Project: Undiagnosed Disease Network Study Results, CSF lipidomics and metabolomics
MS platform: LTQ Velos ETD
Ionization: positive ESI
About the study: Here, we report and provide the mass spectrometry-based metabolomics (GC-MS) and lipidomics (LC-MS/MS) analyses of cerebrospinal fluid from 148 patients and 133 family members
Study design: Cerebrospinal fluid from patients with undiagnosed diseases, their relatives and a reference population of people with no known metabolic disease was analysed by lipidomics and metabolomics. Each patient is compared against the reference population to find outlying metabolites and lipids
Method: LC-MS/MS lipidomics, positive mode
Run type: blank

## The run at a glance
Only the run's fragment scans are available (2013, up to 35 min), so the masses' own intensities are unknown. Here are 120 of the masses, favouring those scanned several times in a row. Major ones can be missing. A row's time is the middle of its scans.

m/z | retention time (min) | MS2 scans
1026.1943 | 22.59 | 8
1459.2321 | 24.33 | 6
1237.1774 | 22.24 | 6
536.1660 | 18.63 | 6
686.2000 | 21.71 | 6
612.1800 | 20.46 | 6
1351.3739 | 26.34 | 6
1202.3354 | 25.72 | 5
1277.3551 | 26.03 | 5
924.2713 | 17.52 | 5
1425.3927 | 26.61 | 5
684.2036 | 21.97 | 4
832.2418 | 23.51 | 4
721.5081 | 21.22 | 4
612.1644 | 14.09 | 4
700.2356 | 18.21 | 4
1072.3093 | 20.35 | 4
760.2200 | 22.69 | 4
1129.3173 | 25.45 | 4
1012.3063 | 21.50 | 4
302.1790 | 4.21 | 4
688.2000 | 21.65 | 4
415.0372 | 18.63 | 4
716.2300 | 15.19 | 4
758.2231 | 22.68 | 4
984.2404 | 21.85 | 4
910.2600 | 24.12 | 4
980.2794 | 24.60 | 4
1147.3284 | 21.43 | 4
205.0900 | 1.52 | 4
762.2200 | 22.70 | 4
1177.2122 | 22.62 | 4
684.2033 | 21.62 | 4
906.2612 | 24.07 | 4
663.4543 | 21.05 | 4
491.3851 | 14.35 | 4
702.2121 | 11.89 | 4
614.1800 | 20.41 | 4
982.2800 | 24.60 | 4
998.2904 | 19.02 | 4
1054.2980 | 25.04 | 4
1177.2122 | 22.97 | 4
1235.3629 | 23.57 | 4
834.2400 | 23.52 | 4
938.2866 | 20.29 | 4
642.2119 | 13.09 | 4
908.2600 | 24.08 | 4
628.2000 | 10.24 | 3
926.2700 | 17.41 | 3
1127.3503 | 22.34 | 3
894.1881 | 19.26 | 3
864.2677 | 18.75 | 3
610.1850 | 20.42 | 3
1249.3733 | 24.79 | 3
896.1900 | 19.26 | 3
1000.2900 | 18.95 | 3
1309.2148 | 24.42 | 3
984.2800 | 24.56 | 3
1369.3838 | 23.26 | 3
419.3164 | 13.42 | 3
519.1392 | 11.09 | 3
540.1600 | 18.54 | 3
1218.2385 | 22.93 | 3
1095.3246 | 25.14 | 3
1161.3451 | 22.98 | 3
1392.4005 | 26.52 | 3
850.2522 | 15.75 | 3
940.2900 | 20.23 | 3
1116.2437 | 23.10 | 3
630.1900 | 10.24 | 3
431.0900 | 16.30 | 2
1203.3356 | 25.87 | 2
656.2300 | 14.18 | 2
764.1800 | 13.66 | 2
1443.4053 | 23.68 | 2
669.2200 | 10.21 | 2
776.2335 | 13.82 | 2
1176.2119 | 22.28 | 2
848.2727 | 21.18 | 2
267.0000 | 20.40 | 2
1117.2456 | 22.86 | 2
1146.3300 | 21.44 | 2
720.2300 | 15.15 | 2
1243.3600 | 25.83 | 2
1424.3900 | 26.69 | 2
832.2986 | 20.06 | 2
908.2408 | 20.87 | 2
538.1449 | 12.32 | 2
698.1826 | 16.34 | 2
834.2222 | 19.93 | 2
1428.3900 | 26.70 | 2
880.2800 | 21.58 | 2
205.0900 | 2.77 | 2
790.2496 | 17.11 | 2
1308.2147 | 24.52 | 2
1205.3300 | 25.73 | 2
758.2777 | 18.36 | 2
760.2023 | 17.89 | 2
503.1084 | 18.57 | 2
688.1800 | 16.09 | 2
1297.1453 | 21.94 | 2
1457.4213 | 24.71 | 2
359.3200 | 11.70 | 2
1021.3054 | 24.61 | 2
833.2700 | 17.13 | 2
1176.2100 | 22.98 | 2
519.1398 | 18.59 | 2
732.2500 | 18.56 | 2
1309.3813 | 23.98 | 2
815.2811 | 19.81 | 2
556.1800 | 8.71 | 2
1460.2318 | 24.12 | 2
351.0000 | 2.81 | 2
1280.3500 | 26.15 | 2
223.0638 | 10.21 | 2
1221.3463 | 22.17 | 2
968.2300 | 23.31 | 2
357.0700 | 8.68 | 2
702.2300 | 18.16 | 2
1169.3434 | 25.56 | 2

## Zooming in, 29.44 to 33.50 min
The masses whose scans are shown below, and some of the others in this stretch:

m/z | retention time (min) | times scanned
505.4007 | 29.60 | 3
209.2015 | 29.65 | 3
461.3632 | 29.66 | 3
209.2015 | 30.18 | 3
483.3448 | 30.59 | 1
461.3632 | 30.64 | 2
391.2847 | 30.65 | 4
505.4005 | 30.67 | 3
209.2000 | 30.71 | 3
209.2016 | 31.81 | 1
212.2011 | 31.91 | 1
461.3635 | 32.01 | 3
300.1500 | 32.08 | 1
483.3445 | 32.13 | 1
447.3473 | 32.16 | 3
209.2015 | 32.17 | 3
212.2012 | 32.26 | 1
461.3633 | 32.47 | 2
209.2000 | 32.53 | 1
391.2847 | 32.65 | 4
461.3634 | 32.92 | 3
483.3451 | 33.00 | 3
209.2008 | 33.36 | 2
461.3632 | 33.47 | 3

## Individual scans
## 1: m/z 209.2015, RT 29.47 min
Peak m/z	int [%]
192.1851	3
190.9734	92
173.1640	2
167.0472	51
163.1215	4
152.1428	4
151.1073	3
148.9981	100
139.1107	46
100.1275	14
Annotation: Best ion formula, uncertain: C13H25N2+. This scan alone may not settle the call. Much of the strong signal is not assigned to this ion.

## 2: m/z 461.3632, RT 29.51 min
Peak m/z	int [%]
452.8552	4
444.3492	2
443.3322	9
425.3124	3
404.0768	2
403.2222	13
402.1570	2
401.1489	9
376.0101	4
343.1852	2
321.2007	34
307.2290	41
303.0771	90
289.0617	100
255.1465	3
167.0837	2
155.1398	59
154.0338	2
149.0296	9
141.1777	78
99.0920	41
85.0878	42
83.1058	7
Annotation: Best ion formula, uncertain: C29H49O4+. This ion alone may not settle the call. Much of the strong signal is not assigned to this ion.

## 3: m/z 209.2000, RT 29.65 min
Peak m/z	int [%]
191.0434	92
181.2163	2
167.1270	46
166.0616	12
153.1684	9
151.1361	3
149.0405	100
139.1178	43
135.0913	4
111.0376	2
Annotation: Best ion formula, uncertain: C13H25N2+. This scan alone may not settle the call. Much of the strong signal is not assigned to this ion.

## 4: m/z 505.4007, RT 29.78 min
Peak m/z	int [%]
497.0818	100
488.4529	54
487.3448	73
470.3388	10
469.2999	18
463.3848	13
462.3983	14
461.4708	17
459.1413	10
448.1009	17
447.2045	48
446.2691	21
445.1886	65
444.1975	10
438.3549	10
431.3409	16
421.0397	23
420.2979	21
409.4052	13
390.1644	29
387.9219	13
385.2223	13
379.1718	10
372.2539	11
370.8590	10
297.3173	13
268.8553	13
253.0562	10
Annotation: Best ion formula, uncertain: C30H53N2O4+. This scan alone may not settle the call. Much of the strong signal is not assigned to this ion.

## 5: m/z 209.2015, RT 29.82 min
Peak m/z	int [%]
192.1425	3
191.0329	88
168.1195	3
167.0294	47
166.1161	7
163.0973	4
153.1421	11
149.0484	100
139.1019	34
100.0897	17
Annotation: The ion is C13H25N2+. This scan alone may not settle the call. Much of the strong signal is not assigned to this ion.

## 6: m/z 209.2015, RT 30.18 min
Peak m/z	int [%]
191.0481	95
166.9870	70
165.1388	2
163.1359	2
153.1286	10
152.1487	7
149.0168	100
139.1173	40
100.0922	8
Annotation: Likely siloxane background ion. This scan alone may not settle the call. Confidence 0.87.

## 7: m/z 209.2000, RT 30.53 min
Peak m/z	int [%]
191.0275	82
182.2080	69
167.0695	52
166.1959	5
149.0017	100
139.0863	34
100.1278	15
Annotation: Likely siloxane background ion. This scan alone may not settle the call. Confidence 0.93.

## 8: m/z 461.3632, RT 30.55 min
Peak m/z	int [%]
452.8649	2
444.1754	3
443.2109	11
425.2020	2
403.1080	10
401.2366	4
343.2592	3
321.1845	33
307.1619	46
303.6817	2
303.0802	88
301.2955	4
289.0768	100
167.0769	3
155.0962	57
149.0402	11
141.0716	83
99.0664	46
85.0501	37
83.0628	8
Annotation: Best ion formula, uncertain: C29H49O4+. This ion alone may not settle the call. Much of the strong signal is not assigned to this ion.

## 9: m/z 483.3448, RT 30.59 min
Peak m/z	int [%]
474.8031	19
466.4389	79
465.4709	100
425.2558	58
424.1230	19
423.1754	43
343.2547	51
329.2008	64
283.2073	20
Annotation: Best ion formula, uncertain: C29H48NaO4+. This ion alone may not settle the call.

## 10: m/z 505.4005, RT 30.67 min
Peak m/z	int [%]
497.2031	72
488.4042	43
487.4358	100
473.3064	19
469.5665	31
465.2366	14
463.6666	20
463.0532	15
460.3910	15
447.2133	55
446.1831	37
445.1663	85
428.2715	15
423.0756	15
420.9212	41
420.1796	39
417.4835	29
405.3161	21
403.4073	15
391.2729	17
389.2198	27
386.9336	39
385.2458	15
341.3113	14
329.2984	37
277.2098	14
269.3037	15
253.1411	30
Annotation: Best ion formula, uncertain: C30H53N2O4+. This scan alone may not settle the call.

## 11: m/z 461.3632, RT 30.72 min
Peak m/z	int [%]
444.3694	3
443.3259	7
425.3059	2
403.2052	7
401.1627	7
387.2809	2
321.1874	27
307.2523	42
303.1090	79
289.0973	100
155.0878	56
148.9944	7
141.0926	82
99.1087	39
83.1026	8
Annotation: Best ion formula, uncertain: C29H49O4+. This ion alone may not settle the call. Much of the strong signal is not assigned to this ion.

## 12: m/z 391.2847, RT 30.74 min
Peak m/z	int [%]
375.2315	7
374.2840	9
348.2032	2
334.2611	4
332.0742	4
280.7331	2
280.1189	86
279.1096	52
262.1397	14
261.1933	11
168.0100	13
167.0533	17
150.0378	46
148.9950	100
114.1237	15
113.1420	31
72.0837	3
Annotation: Best ion formula, uncertain: C24H39O4+. This scan alone may not settle the call. Much of the strong signal is not assigned to this ion.

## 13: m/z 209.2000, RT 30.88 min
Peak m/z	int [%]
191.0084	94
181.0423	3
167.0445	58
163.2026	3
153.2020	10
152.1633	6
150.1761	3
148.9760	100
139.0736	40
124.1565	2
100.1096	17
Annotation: Likely siloxane background ion. This scan alone may not settle the call. Confidence 0.88.

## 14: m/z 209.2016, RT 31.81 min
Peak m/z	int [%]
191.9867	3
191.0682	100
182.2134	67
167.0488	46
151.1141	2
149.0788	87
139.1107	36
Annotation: Best ion formula, uncertain: C13H25N2+. This scan alone may not settle the call. Much of the strong signal is not assigned to this ion.

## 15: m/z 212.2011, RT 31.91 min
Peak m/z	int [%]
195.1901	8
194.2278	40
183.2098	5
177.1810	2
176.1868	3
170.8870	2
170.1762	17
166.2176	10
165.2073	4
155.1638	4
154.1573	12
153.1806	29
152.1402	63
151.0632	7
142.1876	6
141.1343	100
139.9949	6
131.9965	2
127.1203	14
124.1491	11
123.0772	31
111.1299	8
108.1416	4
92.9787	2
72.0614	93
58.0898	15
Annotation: Best ion formula, uncertain: C13H26NO+. Much of the strong signal is not assigned to this ion.

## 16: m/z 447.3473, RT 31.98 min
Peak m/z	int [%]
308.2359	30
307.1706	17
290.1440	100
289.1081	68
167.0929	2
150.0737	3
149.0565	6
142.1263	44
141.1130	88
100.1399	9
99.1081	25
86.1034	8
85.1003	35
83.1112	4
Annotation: Best ion formula, uncertain: C28H47O4+. This scan alone may not settle the call. Much of the strong signal is not assigned to this ion.

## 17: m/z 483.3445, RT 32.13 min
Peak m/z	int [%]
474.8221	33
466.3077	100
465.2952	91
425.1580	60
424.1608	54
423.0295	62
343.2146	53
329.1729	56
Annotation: Best ion formula, uncertain: C29H48NaO4+. This ion alone may not settle the call.

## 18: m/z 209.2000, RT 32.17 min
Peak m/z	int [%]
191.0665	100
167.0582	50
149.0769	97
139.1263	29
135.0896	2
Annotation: Best ion formula, uncertain: C13H25N2+. This scan alone may not settle the call. Much of the strong signal is not assigned to this ion.

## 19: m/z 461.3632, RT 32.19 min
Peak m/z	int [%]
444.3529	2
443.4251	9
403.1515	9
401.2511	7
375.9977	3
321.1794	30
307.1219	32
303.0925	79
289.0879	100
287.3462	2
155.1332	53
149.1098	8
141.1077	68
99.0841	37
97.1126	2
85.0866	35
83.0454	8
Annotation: Best ion formula, uncertain: C29H49O4+. This ion alone may not settle the call. Much of the strong signal is not assigned to this ion.

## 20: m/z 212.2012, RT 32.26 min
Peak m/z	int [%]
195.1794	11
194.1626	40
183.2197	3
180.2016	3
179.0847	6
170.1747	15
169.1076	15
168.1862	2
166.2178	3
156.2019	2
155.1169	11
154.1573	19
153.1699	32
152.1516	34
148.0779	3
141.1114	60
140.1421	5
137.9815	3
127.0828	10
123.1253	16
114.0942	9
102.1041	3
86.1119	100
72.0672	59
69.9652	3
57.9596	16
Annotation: Best ion formula, uncertain: C13H26NO+. This scan alone may not settle the call. Much of the strong signal is not assigned to this ion.

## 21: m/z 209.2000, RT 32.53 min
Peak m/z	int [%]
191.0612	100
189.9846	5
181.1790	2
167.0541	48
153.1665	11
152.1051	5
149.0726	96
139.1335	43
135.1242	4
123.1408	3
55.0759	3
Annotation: Best ion formula, uncertain: C13H25N2+. This scan alone may not settle the call. Much of the strong signal is not assigned to this ion.

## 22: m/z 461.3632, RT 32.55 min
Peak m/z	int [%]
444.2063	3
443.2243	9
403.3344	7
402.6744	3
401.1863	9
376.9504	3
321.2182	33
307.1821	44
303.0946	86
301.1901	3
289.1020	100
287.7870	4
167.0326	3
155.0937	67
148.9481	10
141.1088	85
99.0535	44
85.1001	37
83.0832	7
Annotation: Best ion formula, uncertain: C29H49O4+. This scan alone may not settle the call. Much of the strong signal is not assigned to this ion.

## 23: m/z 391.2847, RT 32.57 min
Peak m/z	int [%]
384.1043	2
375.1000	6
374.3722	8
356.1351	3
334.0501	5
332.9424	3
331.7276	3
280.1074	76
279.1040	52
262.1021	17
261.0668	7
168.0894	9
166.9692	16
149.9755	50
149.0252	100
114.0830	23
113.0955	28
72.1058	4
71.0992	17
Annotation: Best ion formula, uncertain: C24H39O4+. Much of the strong signal is not assigned to this ion.

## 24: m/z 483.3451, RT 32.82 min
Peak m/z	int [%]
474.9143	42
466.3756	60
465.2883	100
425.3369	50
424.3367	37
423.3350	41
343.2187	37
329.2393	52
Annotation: Best ion formula, uncertain: C29H48NaO4+. This ion alone may not settle the call.

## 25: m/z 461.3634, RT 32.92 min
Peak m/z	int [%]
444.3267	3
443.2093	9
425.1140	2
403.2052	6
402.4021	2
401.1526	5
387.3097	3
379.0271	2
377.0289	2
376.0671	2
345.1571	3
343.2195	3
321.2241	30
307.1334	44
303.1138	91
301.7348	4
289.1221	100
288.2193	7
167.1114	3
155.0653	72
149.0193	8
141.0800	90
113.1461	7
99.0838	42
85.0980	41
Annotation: Best ion formula, uncertain: C29H49O4+. This scan alone may not settle the call. Much of the strong signal is not assigned to this ion.

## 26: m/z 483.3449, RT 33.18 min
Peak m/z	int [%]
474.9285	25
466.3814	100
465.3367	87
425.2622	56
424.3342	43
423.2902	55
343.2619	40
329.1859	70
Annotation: Best ion formula, uncertain: C29H48NaO4+. This ion alone may not settle the call.

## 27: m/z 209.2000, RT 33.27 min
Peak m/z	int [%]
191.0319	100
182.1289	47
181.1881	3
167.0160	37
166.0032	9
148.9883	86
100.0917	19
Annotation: Best ion formula, uncertain: C13H25N2+. This scan alone may not settle the call. Much of the strong signal is not assigned to this ion.

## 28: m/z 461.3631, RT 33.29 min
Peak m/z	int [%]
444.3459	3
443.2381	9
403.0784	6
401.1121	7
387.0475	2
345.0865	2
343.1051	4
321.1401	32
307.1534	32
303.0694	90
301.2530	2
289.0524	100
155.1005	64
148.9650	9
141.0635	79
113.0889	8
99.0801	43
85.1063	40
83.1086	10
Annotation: Best ion formula, uncertain: C29H49O4+. This ion alone may not settle the call. Much of the strong signal is not assigned to this ion.

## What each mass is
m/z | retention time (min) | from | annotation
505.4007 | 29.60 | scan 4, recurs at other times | tentatively C30H53N2O4+ (the spectrum may be mixed) (perhaps background, or a peak's tail)
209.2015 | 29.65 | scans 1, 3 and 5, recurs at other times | tentatively C13H25N2+ (the spectrum may be mixed) (perhaps background, or a peak's tail)
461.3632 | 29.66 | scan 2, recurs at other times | tentatively C29H49O4+ (the spectrum may be mixed) (perhaps background, or a peak's tail)
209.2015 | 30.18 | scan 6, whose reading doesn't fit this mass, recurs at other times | unknown (perhaps background, or a peak's tail)
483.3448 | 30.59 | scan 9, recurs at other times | tentatively C29H48NaO4+ (perhaps background, or a peak's tail)
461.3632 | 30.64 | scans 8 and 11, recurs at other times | tentatively C29H49O4+ (the spectrum may be mixed) (perhaps background, or a peak's tail)
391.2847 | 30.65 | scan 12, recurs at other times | tentatively C24H39O4+ (the spectrum may be mixed) (perhaps background, or a peak's tail)
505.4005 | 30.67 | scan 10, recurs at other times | tentatively C30H53N2O4+ (perhaps background, or a peak's tail)
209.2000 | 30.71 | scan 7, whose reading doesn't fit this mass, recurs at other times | unknown (perhaps background, or a peak's tail)
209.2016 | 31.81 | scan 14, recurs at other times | tentatively C13H25N2+ (the spectrum may be mixed) (perhaps background, or a peak's tail)
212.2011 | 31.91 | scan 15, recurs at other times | tentatively C13H26NO+ (the spectrum may be mixed) (perhaps background, or a peak's tail)
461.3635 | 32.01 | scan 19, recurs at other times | tentatively C29H49O4+ (the spectrum may be mixed) (perhaps background, or a peak's tail)
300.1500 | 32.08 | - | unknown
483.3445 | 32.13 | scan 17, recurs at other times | tentatively C29H48NaO4+ (perhaps background, or a peak's tail)
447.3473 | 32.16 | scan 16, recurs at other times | tentatively C28H47O4+ (the spectrum may be mixed) (perhaps background, or a peak's tail)
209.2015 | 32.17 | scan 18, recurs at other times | tentatively C13H25N2+ (the spectrum may be mixed) (perhaps background, or a peak's tail)
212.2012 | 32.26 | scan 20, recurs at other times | tentatively C13H26NO+ (the spectrum may be mixed) (perhaps background, or a peak's tail)
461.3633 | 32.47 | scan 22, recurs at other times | tentatively C29H49O4+ (the spectrum may be mixed) (perhaps background, or a peak's tail)
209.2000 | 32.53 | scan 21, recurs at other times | tentatively C13H25N2+ (the spectrum may be mixed) (perhaps background, or a peak's tail)
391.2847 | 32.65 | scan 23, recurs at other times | tentatively C24H39O4+ (the spectrum may be mixed) (perhaps background, or a peak's tail)
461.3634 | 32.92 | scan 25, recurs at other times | tentatively C29H49O4+ (the spectrum may be mixed) (perhaps background, or a peak's tail)
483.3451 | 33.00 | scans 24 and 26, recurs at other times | tentatively C29H48NaO4+ (perhaps background, or a peak's tail)
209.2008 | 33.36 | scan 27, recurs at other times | tentatively C13H25N2+ (the spectrum may be mixed) (perhaps background, or a peak's tail)
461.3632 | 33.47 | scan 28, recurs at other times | tentatively C29H49O4+ (the spectrum may be mixed) (perhaps background, or a peak's tail)